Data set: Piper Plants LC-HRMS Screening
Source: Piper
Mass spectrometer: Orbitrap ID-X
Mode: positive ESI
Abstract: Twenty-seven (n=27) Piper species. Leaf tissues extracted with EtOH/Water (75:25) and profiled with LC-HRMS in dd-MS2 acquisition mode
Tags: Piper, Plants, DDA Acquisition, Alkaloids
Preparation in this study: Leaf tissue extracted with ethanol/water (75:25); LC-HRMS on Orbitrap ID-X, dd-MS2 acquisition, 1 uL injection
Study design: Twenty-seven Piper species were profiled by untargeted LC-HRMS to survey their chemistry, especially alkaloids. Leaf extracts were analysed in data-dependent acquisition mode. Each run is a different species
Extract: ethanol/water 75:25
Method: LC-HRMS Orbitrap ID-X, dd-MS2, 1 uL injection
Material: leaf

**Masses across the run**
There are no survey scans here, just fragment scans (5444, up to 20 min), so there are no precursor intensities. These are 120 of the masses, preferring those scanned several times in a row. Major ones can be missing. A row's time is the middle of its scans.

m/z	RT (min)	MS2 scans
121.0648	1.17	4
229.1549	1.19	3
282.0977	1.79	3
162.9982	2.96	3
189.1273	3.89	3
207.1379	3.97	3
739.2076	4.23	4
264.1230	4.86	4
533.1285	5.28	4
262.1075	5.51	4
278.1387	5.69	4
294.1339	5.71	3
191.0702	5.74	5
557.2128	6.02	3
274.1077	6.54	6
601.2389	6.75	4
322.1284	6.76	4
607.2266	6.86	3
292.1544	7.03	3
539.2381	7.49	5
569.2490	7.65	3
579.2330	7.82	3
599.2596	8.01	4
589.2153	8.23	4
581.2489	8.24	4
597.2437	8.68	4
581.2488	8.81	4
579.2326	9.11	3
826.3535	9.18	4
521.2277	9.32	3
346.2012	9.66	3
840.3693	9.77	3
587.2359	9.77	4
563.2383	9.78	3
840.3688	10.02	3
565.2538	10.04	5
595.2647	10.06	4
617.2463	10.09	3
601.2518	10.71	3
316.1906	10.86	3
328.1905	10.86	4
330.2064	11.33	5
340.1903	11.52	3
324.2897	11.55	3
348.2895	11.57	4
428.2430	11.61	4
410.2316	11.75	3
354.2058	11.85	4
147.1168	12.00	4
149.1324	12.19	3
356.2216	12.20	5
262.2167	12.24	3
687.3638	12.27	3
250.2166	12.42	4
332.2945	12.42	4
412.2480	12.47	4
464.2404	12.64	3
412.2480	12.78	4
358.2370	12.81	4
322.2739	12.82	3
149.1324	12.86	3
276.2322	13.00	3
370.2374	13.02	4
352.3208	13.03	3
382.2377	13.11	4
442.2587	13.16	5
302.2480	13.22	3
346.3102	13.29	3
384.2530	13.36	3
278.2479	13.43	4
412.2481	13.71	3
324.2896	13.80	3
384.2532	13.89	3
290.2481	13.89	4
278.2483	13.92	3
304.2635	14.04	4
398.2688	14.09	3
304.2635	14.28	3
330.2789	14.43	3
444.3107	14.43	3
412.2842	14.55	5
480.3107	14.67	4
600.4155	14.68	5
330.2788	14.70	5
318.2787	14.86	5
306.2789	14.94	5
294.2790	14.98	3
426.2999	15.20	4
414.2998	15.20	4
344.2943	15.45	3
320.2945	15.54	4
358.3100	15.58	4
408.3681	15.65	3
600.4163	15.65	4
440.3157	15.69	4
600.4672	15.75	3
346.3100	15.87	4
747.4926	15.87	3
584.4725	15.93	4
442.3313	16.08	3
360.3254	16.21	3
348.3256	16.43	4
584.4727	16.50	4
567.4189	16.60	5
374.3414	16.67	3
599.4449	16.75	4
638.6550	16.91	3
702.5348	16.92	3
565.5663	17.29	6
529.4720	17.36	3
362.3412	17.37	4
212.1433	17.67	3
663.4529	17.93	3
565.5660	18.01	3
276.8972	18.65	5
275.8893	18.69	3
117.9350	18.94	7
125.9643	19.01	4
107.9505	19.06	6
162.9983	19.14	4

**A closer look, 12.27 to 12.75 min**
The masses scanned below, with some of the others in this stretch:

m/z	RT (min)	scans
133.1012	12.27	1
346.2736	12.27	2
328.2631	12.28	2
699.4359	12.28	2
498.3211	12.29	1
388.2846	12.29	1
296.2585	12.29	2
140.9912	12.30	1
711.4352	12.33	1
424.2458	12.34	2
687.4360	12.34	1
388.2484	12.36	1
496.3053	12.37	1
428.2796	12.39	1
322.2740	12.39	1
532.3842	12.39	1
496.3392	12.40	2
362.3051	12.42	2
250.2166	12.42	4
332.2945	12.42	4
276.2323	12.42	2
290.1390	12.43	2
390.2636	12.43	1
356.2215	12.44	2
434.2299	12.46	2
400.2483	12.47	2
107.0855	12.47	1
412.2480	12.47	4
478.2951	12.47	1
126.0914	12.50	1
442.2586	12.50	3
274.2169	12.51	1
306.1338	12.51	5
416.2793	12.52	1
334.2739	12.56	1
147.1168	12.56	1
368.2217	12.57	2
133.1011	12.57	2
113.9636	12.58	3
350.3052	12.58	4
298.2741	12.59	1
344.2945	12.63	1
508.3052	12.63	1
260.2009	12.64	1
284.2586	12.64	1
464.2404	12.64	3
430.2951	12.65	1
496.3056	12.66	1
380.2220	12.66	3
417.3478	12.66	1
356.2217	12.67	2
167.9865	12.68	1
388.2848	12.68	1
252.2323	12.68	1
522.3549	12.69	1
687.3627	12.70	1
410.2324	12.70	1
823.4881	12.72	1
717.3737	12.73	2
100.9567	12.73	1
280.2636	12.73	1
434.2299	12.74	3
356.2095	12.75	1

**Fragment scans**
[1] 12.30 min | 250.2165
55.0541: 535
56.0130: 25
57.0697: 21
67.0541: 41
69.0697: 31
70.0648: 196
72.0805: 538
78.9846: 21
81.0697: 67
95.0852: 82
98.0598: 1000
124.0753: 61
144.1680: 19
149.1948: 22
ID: Ion C16H28NO+, likely [M+H]+ of C16H27NO; structure open. (p = 0.72).
Assigned peaks:
124.0753 = C7H10NO+
98.0598 = C5H8NO+
95.0852 = C7H11+
81.0697 = C6H9+
72.0805 = C4H10N+
70.0648 = C4H8N+
67.0541 = C5H7+
55.0541 = C4H7+

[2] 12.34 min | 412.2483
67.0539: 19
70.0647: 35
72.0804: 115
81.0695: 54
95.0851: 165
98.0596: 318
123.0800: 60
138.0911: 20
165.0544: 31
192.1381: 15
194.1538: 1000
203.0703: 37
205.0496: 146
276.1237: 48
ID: Ion formula probably C25H34NO4+. (p = 0.81).
Assigned peaks:
205.0496 = C11H9O4+
194.1538 = C12H20NO+
123.0800 = C8H11O+
98.0596 = C5H8NO+
95.0851 = C7H11+
81.0695 = C6H9+
72.0804 = C4H10N+

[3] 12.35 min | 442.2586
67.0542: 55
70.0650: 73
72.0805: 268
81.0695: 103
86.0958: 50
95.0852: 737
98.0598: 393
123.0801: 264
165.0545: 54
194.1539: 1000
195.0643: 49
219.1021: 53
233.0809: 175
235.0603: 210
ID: Ion formula probably C26H36NO5+. (p = 0.65).
Assigned peaks:
235.0603 = C12H11O5+
233.0809 = C13H13O4+
219.1021 = C13H15O3+
195.0643 = C10H11O4+
194.1539 = C12H20NO+
165.0545 = C9H9O3+
123.0801 = C8H11O+
98.0598 = C5H8NO+
95.0852 = C7H11+
86.0958 = C5H12N+
81.0695 = C6H9+
72.0805 = C4H10N+
70.0650 = C4H8N+
67.0542 = C5H7+

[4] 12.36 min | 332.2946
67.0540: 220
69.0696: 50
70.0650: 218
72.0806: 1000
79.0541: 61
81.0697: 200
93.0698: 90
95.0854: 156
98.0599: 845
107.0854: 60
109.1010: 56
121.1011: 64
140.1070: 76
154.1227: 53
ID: Ion C22H38NO+, likely [M+H]+ of C22H37NO; structure open. (p = 0.95).
Assigned peaks:
154.1227 = C9H16NO+
140.1070 = C8H14NO+
121.1011 = C9H13+
109.1010 = C8H13+
107.0854 = C8H11+
98.0599 = C5H8NO+
95.0854 = C7H11+
93.0698 = C7H9+
81.0697 = C6H9+
79.0541 = C6H7+
72.0806 = C4H10N+
70.0650 = C4H8N+
69.0696 = C5H9+
67.0540 = C5H7+

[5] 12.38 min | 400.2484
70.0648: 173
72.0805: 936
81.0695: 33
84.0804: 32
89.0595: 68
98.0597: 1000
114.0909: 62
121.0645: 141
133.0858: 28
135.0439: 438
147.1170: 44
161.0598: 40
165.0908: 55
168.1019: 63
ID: Ion C24H34NO4+, likely [M+H]+ of C24H33NO4; structure open. (p = 0.93). Class: Benzodioxoles.
Assigned peaks:
168.1019 = C9H14NO2+
165.0908 = C10H13O2+
161.0598 = C10H9O2+
147.1170 = C11H15+
135.0439 = C8H7O2+
121.0645 = C8H9O+
114.0909 = C6H12NO+
98.0597 = C5H8NO+
72.0805 = C4H10N+
70.0648 = C4H8N+

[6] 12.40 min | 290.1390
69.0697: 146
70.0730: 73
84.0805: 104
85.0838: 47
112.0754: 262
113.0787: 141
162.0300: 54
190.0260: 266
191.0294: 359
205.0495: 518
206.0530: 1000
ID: The ion is C16H20NO4+. Much of the strong signal is not assigned to this ion.

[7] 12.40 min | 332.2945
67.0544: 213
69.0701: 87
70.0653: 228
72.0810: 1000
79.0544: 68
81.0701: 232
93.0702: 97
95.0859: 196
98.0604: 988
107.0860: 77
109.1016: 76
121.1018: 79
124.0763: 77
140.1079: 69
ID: Ion C22H38NO+, likely [M+H]+ of C22H37NO; structure open. (p = 0.95).
Assigned peaks:
124.0763 = C7H10NO+
121.1018 = C9H13+
109.1016 = C8H13+
107.0860 = C8H11+
98.0604 = C5H8NO+
95.0859 = C7H11+
93.0702 = C7H9+
81.0701 = C6H9+
79.0544 = C6H7+
72.0810 = C4H10N+
70.0653 = C4H8N+
69.0701 = C5H9+
67.0544 = C5H7+

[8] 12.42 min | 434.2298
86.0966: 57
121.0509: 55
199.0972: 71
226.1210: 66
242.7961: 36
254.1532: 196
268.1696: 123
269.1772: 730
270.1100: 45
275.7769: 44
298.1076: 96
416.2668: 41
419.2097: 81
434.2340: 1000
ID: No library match. Formula candidates: C23H28N7O2+, score 0.25. Small ions: 121.0509 C5H5N4+, 86.0966 C5H12N+.

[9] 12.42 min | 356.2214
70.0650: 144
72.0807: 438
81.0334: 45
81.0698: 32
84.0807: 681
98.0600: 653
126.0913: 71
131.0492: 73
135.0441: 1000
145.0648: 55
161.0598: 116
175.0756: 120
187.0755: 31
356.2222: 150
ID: The ion is C22H30NO3+. (p = 1.00). Class: Benzodioxoles.
Assigned peaks:
356.2222 = C22H30NO3+ precursor
175.0756 = C11H11O2+
161.0598 = C10H9O2+
145.0648 = C10H9O+
135.0441 = C8H7O2+
131.0492 = C9H7O+
126.0913 = C7H12NO+
98.0600 = C5H8NO+
84.0807 = C5H10N+
81.0334 = C5H5O+
72.0807 = C4H10N+
70.0650 = C4H8N+

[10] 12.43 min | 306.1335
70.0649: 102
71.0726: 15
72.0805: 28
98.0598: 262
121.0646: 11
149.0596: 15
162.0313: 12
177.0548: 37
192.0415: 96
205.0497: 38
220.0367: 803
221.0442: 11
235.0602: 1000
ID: The ion is C16H20NO5+. (p = 1.00).
Assigned peaks:
235.0602 = C12H11O5+ (C4H9N lost)
220.0367 = C11H8O5+•
98.0598 = C5H8NO+
70.0649 = C4H8N+

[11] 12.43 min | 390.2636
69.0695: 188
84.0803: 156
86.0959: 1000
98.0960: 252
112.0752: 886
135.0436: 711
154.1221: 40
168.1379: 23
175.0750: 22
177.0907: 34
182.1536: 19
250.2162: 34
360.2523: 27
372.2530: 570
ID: Ion C23H36NO4+, likely [M+H]+ of C23H35NO4; structure open. (p = 1.00). Class: Benzodioxoles.
Assigned peaks:
372.2530 = C23H34NO3+ (H2O lost)
154.1221 = C9H16NO+
135.0436 = C8H7O2+
112.0752 = C6H10NO+
98.0960 = C6H12N+
86.0959 = C5H12N+
84.0803 = C5H10N+
69.0695 = C5H9+
Possible structures for C23H35NO4 [M+H]+ (probability):
O=C(CCCCCCCCCC(O)c1ccc2c(c1)OCO2)N1CCCCC1 (in silico) 0.06
O=C(CCCCCCCCC(O)Cc1ccc2c(c1)OCO2)N1CCCCC1 (in silico) 0.05
other 0.89

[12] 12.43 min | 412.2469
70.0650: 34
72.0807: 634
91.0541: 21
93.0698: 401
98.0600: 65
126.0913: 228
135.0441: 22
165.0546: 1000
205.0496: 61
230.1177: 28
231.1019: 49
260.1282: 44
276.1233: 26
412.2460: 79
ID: Ion C23H35NNaO4+, likely [M+Na]+ of C23H35NO4; structure open. (p = 0.89). Class: Benzodioxoles. This ion alone may not settle the call.
Assigned peaks:
412.2460 = C23H35NNaO4+ precursor
260.1282 = C15H18NO3+
231.1019 = C14H15O3+
205.0496 = C11H9O4+
165.0546 = C9H9O3+
126.0913 = C7H12NO+
98.0600 = C5H8NO+
93.0698 = C7H9+
72.0807 = C4H10N+

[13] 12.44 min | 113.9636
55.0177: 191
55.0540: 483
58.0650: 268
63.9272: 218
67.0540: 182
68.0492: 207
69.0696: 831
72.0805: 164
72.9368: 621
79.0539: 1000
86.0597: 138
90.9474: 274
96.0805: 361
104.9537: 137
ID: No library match. No confident formula.

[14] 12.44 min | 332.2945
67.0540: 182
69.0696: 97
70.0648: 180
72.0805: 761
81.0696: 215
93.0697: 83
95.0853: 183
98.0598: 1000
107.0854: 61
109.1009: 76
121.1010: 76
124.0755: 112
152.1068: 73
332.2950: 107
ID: The ion is C22H38NO+. (p = 1.00).
Assigned peaks:
332.2950 = C22H38NO+ precursor
152.1068 = C9H14NO+
124.0755 = C7H10NO+
121.1010 = C9H13+
109.1009 = C8H13+
107.0854 = C8H11+
98.0598 = C5H8NO+
95.0853 = C7H11+
93.0697 = C7H9+
81.0696 = C6H9+
72.0805 = C4H10N+
70.0648 = C4H8N+
69.0696 = C5H9+
67.0540 = C5H7+

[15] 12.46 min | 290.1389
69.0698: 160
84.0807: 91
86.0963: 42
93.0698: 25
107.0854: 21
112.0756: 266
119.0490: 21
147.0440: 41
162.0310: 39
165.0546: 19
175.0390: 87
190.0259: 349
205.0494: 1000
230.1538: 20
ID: [M+H]+ of C16H19NO4; a weak lead is COc1cc2c(cc1C=CC(=O)N1CCCCC1)OCO2 or something close to it. (p = 0.52).
Assigned peaks:
205.0494 = C11H9O4+ (C5H11N lost)
190.0259 = C10H6O4+•
175.0390 = C10H7O3+
147.0440 = C9H7O2+
112.0756 = C6H10NO+
86.0963 = C5H12N+
84.0807 = C5H10N+
69.0698 = C5H9+
Possible structures for C16H19NO4 [M+H]+ (probability):
COc1cc2c(cc1C=CC(=O)N1CCCCC1)OCO2 0.40
COc1cc(C=CC(=O)N2CCCCC2)cc2c1OCO2 0.04
other 0.56

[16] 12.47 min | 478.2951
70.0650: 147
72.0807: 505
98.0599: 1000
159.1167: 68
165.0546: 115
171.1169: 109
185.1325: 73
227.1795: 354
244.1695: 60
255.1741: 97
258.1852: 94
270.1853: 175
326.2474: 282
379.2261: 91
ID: Ion formula probably C30H40NO4+. (p = 0.63).
Assigned peaks:
379.2261 = C25H31O3+ (C5H9NO lost)
326.2474 = C22H32NO+
270.1853 = C18H24NO+
258.1852 = C17H24NO+
255.1741 = C18H23O+
244.1695 = C16H22NO+
227.1795 = C17H23+
185.1325 = C14H17+
171.1169 = C13H15+
165.0546 = C9H9O3+
159.1167 = C12H15+
98.0599 = C5H8NO+
72.0807 = C4H10N+
70.0650 = C4H8N+

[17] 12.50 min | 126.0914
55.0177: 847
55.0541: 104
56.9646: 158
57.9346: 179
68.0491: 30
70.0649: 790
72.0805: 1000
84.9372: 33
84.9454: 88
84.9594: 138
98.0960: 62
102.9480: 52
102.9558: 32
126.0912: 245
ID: Ion C7H12NO+, likely [M+H]+ of C7H11NO; structure open. (p = 0.91).
Assigned peaks:
126.0912 = C7H12NO+ precursor
98.0960 = C6H12N+ (CO lost)
72.0805 = C4H10N+ (C3H2O lost)
70.0649 = C4H8N+ (C3H4O lost)
55.0541 = C4H7+ (C3H5NO lost)
55.0177 = C3H3O+ (C4H9N lost)
Possible structures for C7H11NO [M+H]+ (probability):
N-(2-methylprop-2-enyl)prop-2-enamide, C=CC(=O)NCC(=C)C 0.05
CCC(=O)C1=NCCC1 0.05
other 0.90

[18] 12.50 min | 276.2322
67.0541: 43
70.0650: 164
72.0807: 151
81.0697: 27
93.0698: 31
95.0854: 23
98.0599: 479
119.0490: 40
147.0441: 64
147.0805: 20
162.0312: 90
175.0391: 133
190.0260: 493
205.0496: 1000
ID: The ion is C18H30NO+. This scan alone may not settle the call. Much of the strong signal is not assigned to this ion.

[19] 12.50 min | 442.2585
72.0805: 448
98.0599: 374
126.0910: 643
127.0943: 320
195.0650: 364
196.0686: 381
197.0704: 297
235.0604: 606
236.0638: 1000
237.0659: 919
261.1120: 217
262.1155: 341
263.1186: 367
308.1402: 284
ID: The ion is C26H36NO5+. This scan alone may not settle the call.

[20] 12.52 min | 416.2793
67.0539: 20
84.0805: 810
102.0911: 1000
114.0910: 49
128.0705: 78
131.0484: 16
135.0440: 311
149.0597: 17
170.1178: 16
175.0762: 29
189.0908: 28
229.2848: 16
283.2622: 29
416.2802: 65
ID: Ion formula probably C25H38NO4+. (p = 0.82).
Assigned peaks:
416.2802 = C25H38NO4+ precursor
135.0440 = C8H7O2+
128.0705 = C6H10NO2+
114.0910 = C6H12NO+
102.0911 = C5H12NO+
84.0805 = C5H10N+

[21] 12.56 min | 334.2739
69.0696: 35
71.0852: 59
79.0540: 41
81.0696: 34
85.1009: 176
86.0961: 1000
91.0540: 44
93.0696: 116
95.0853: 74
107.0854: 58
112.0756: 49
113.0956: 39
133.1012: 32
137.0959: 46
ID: Ion C21H36NO2+, likely [M+H]+ of C21H35NO2; structure open. (p = 0.72).
Assigned peaks:
137.0959 = C9H13O+
112.0756 = C6H10NO+
107.0854 = C8H11+
95.0853 = C7H11+
93.0696 = C7H9+
91.0540 = C7H7+
86.0961 = C5H12N+
85.1009 = C6H13+
79.0540 = C6H7+
71.0852 = C5H11+

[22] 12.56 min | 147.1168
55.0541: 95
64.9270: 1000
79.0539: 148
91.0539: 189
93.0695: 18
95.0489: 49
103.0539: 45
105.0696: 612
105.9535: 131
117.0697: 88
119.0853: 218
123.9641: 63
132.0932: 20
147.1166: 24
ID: The ion is C11H15+. (p = 0.98).
Assigned peaks:
147.1166 = C11H15+ precursor
119.0853 = C9H11+ (C2H4 lost)
117.0697 = C9H9+ (C2H6 lost)
105.0696 = C8H9+ (C3H6 lost)
103.0539 = C8H7+ (C3H8 lost)
91.0539 = C7H7+ (C4H8 lost)
79.0539 = C6H7+ (C5H8 lost)
55.0541 = C4H7+ (C7H8 lost)

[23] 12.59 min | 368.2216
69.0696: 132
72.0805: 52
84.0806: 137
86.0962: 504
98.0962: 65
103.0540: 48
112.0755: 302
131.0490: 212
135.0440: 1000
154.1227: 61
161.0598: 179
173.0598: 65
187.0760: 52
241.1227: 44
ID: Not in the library, but it fragments like Pipernonaline (O=C(C=CCCCCC=Cc1ccc2c(c1)OCO2)N1CCCCC1) offset by +26.0157 = +C2H2. Ion C23H30NO3+, neutral C23H29NO3. Reads as C2H2 more (two carbons and a double bond). Treat the relationship as a lead only.
Assigned peaks:
241.1227 = C16H17O2+
173.0598 = C11H9O2+
161.0598 = C10H9O2+
135.0440 = C8H7O2+
131.0490 = C9H7O+
112.0755 = C6H10NO+
103.0540 = C8H7+
98.0962 = C6H12N+
86.0962 = C5H12N+
84.0806 = C5H10N+
69.0696 = C5H9+

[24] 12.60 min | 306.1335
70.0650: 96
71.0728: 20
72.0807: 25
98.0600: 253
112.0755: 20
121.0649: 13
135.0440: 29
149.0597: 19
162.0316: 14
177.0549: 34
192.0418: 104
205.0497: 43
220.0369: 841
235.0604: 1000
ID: [M+H]+ of C16H19NO5; a weak lead is COc1c(C=CC(=O)N2CCCC2)cc2c(c1OC)OCO2 or something close to it. (p = 0.51).
Assigned peaks:
235.0604 = C12H11O5+ (C4H9N lost)
220.0369 = C11H8O5+•
205.0497 = C11H9O4+
192.0418 = C10H8O4+•
98.0600 = C5H8NO+
70.0650 = C4H8N+
Possible structures for C16H19NO5 [M+H]+ (probability):
COc1c(C=CC(=O)N2CCCC2)cc2c(c1OC)OCO2 0.29
COc1cc(C=CC(=O)N2CCCC2)c(OC)c2c1OCO2 0.29
other 0.42

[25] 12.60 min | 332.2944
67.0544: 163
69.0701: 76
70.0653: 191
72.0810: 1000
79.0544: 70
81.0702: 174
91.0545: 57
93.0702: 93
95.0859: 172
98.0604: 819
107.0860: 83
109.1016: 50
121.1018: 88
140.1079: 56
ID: Ion C22H38NO+, likely [M+H]+ of C22H37NO; structure open. (p = 0.95).
Assigned peaks:
121.1018 = C9H13+
109.1016 = C8H13+
107.0860 = C8H11+
98.0604 = C5H8NO+
95.0859 = C7H11+
93.0702 = C7H9+
91.0545 = C7H7+
81.0702 = C6H9+
79.0544 = C6H7+
72.0810 = C4H10N+
70.0653 = C4H8N+
69.0701 = C5H9+
67.0544 = C5H7+

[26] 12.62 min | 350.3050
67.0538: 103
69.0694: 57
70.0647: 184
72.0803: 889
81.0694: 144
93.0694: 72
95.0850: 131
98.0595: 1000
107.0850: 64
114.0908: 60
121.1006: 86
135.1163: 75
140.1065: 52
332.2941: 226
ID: Ion C22H40NO2+, likely [M+H]+ of C22H39NO2; structure open. (p = 0.95).
Assigned peaks:
332.2941 = C22H38NO+ (H2O lost)
140.1065 = C8H14NO+
135.1163 = C10H15+
121.1006 = C9H13+
114.0908 = C6H12NO+
107.0850 = C8H11+
98.0595 = C5H8NO+
95.0850 = C7H11+
93.0694 = C7H9+
81.0694 = C6H9+
72.0803 = C4H10N+
70.0647 = C4H8N+
69.0694 = C5H9+
67.0538 = C5H7+

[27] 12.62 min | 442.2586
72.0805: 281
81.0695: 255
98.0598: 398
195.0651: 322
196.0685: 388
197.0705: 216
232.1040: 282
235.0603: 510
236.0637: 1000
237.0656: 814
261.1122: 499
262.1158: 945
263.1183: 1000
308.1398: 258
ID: Ion formula probably C26H36NO5+. This scan alone may not settle the call. Much of the strong signal is not assigned to this ion.

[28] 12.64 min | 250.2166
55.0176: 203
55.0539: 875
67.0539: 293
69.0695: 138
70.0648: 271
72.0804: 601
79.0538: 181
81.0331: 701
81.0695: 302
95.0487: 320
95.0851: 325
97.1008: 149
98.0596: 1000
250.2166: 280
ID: Probably FA 12:2 amide of pyrrolidine, C16H27NO, as [M+H]+. (p = 0.72).
Assigned peaks:
250.2166 = C16H28NO+ precursor
98.0596 = C5H8NO+
97.1008 = C7H13+
95.0851 = C7H11+
95.0487 = C6H7O+
81.0695 = C6H9+
81.0331 = C5H5O+
79.0538 = C6H7+
72.0804 = C4H10N+
70.0648 = C4H8N+
69.0695 = C5H9+
67.0539 = C5H7+
55.0539 = C4H7+
55.0176 = C3H3O+

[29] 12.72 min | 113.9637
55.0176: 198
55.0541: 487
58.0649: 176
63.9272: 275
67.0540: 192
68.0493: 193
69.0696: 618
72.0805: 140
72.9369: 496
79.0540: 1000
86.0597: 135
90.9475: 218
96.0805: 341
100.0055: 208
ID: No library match. No confident formula.

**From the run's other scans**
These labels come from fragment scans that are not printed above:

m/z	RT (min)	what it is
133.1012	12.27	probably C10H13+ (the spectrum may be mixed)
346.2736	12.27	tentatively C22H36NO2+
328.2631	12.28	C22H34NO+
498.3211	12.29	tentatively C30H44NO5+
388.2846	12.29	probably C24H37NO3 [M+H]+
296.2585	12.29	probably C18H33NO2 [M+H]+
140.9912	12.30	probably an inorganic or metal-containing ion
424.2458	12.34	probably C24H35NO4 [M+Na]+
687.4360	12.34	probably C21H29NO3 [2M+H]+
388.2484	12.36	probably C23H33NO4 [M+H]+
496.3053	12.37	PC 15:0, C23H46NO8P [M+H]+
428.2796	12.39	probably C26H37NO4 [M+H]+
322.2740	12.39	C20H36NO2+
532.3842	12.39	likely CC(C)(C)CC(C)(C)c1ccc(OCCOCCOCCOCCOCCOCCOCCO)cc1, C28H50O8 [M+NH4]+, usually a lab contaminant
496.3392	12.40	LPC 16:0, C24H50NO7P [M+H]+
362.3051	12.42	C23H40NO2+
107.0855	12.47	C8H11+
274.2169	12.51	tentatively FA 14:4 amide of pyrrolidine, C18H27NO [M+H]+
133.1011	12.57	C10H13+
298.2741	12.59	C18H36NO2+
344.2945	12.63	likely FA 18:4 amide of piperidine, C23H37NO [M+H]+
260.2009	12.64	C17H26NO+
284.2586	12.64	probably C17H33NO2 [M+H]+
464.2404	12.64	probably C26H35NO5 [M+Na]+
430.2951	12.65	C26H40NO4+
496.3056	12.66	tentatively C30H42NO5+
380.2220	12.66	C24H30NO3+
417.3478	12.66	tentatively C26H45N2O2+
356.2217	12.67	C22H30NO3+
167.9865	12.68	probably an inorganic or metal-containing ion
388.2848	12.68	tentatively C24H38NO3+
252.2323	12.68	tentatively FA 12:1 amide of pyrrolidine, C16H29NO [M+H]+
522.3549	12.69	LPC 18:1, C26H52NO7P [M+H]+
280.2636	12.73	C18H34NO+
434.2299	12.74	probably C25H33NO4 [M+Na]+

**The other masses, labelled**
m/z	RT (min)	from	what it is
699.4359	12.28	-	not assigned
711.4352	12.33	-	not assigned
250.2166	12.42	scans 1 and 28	likely FA 12:2 amide of pyrrolidine, C16H27NO [M+H]+
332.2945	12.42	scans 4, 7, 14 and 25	probably C22H37NO [M+H]+
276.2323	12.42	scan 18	probably C18H30NO+ (the spectrum may be mixed)
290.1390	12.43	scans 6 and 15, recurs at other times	tentatively COc1cc2c(cc1C=CC(=O)N1CCCCC1)OCO2 or an isomer, C16H19NO4 [M+H]+ (perhaps background, or a peak's tail)
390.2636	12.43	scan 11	probably C23H35NO4 [M+H]+
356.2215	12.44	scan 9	C22H30NO3+
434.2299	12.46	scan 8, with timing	probably [M+2Na-H]+ of the molecule that gives 412.2480 (C23H35NO4)
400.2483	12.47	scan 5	probably C24H33NO4 [M+H]+
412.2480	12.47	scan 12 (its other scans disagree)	probably C23H35NO4 [M+Na]+
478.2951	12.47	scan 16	tentatively C30H40NO4+
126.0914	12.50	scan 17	probably C7H11NO [M+H]+
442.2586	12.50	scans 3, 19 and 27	tentatively C26H36NO5+
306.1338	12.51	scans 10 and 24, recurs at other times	tentatively COc1c(C=CC(=O)N2CCCC2)cc2c(c1OC)OCO2 or an isomer, C16H19NO5 [M+H]+ (perhaps background, or a peak's tail)
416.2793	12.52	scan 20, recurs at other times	tentatively C25H38NO4+ (perhaps background, or a peak's tail)
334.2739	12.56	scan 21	probably C21H35NO2 [M+H]+
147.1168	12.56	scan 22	C11H15+
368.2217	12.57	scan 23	C23H30NO3+
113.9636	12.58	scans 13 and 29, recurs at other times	not assigned (perhaps background, or a peak's tail)
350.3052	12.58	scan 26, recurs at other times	probably C22H39NO2 [M+H]+ (perhaps background, or a peak's tail)
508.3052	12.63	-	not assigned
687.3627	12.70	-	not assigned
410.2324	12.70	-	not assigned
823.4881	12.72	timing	probably [2M+H]+ of the molecule that gives 434.2299 (C25H33NO4)
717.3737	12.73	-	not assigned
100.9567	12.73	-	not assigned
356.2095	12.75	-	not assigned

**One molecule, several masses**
- At 12.47 min, 2 masses probably come from one molecule, C23H35NO4: 412.2480 [M+Na]+ and 434.2299 [M+2Na-H]+.
- At 12.74 min, 2 masses probably come from one molecule, C25H33NO4: 434.2299 [M+Na]+ and 823.4881 [2M+H]+.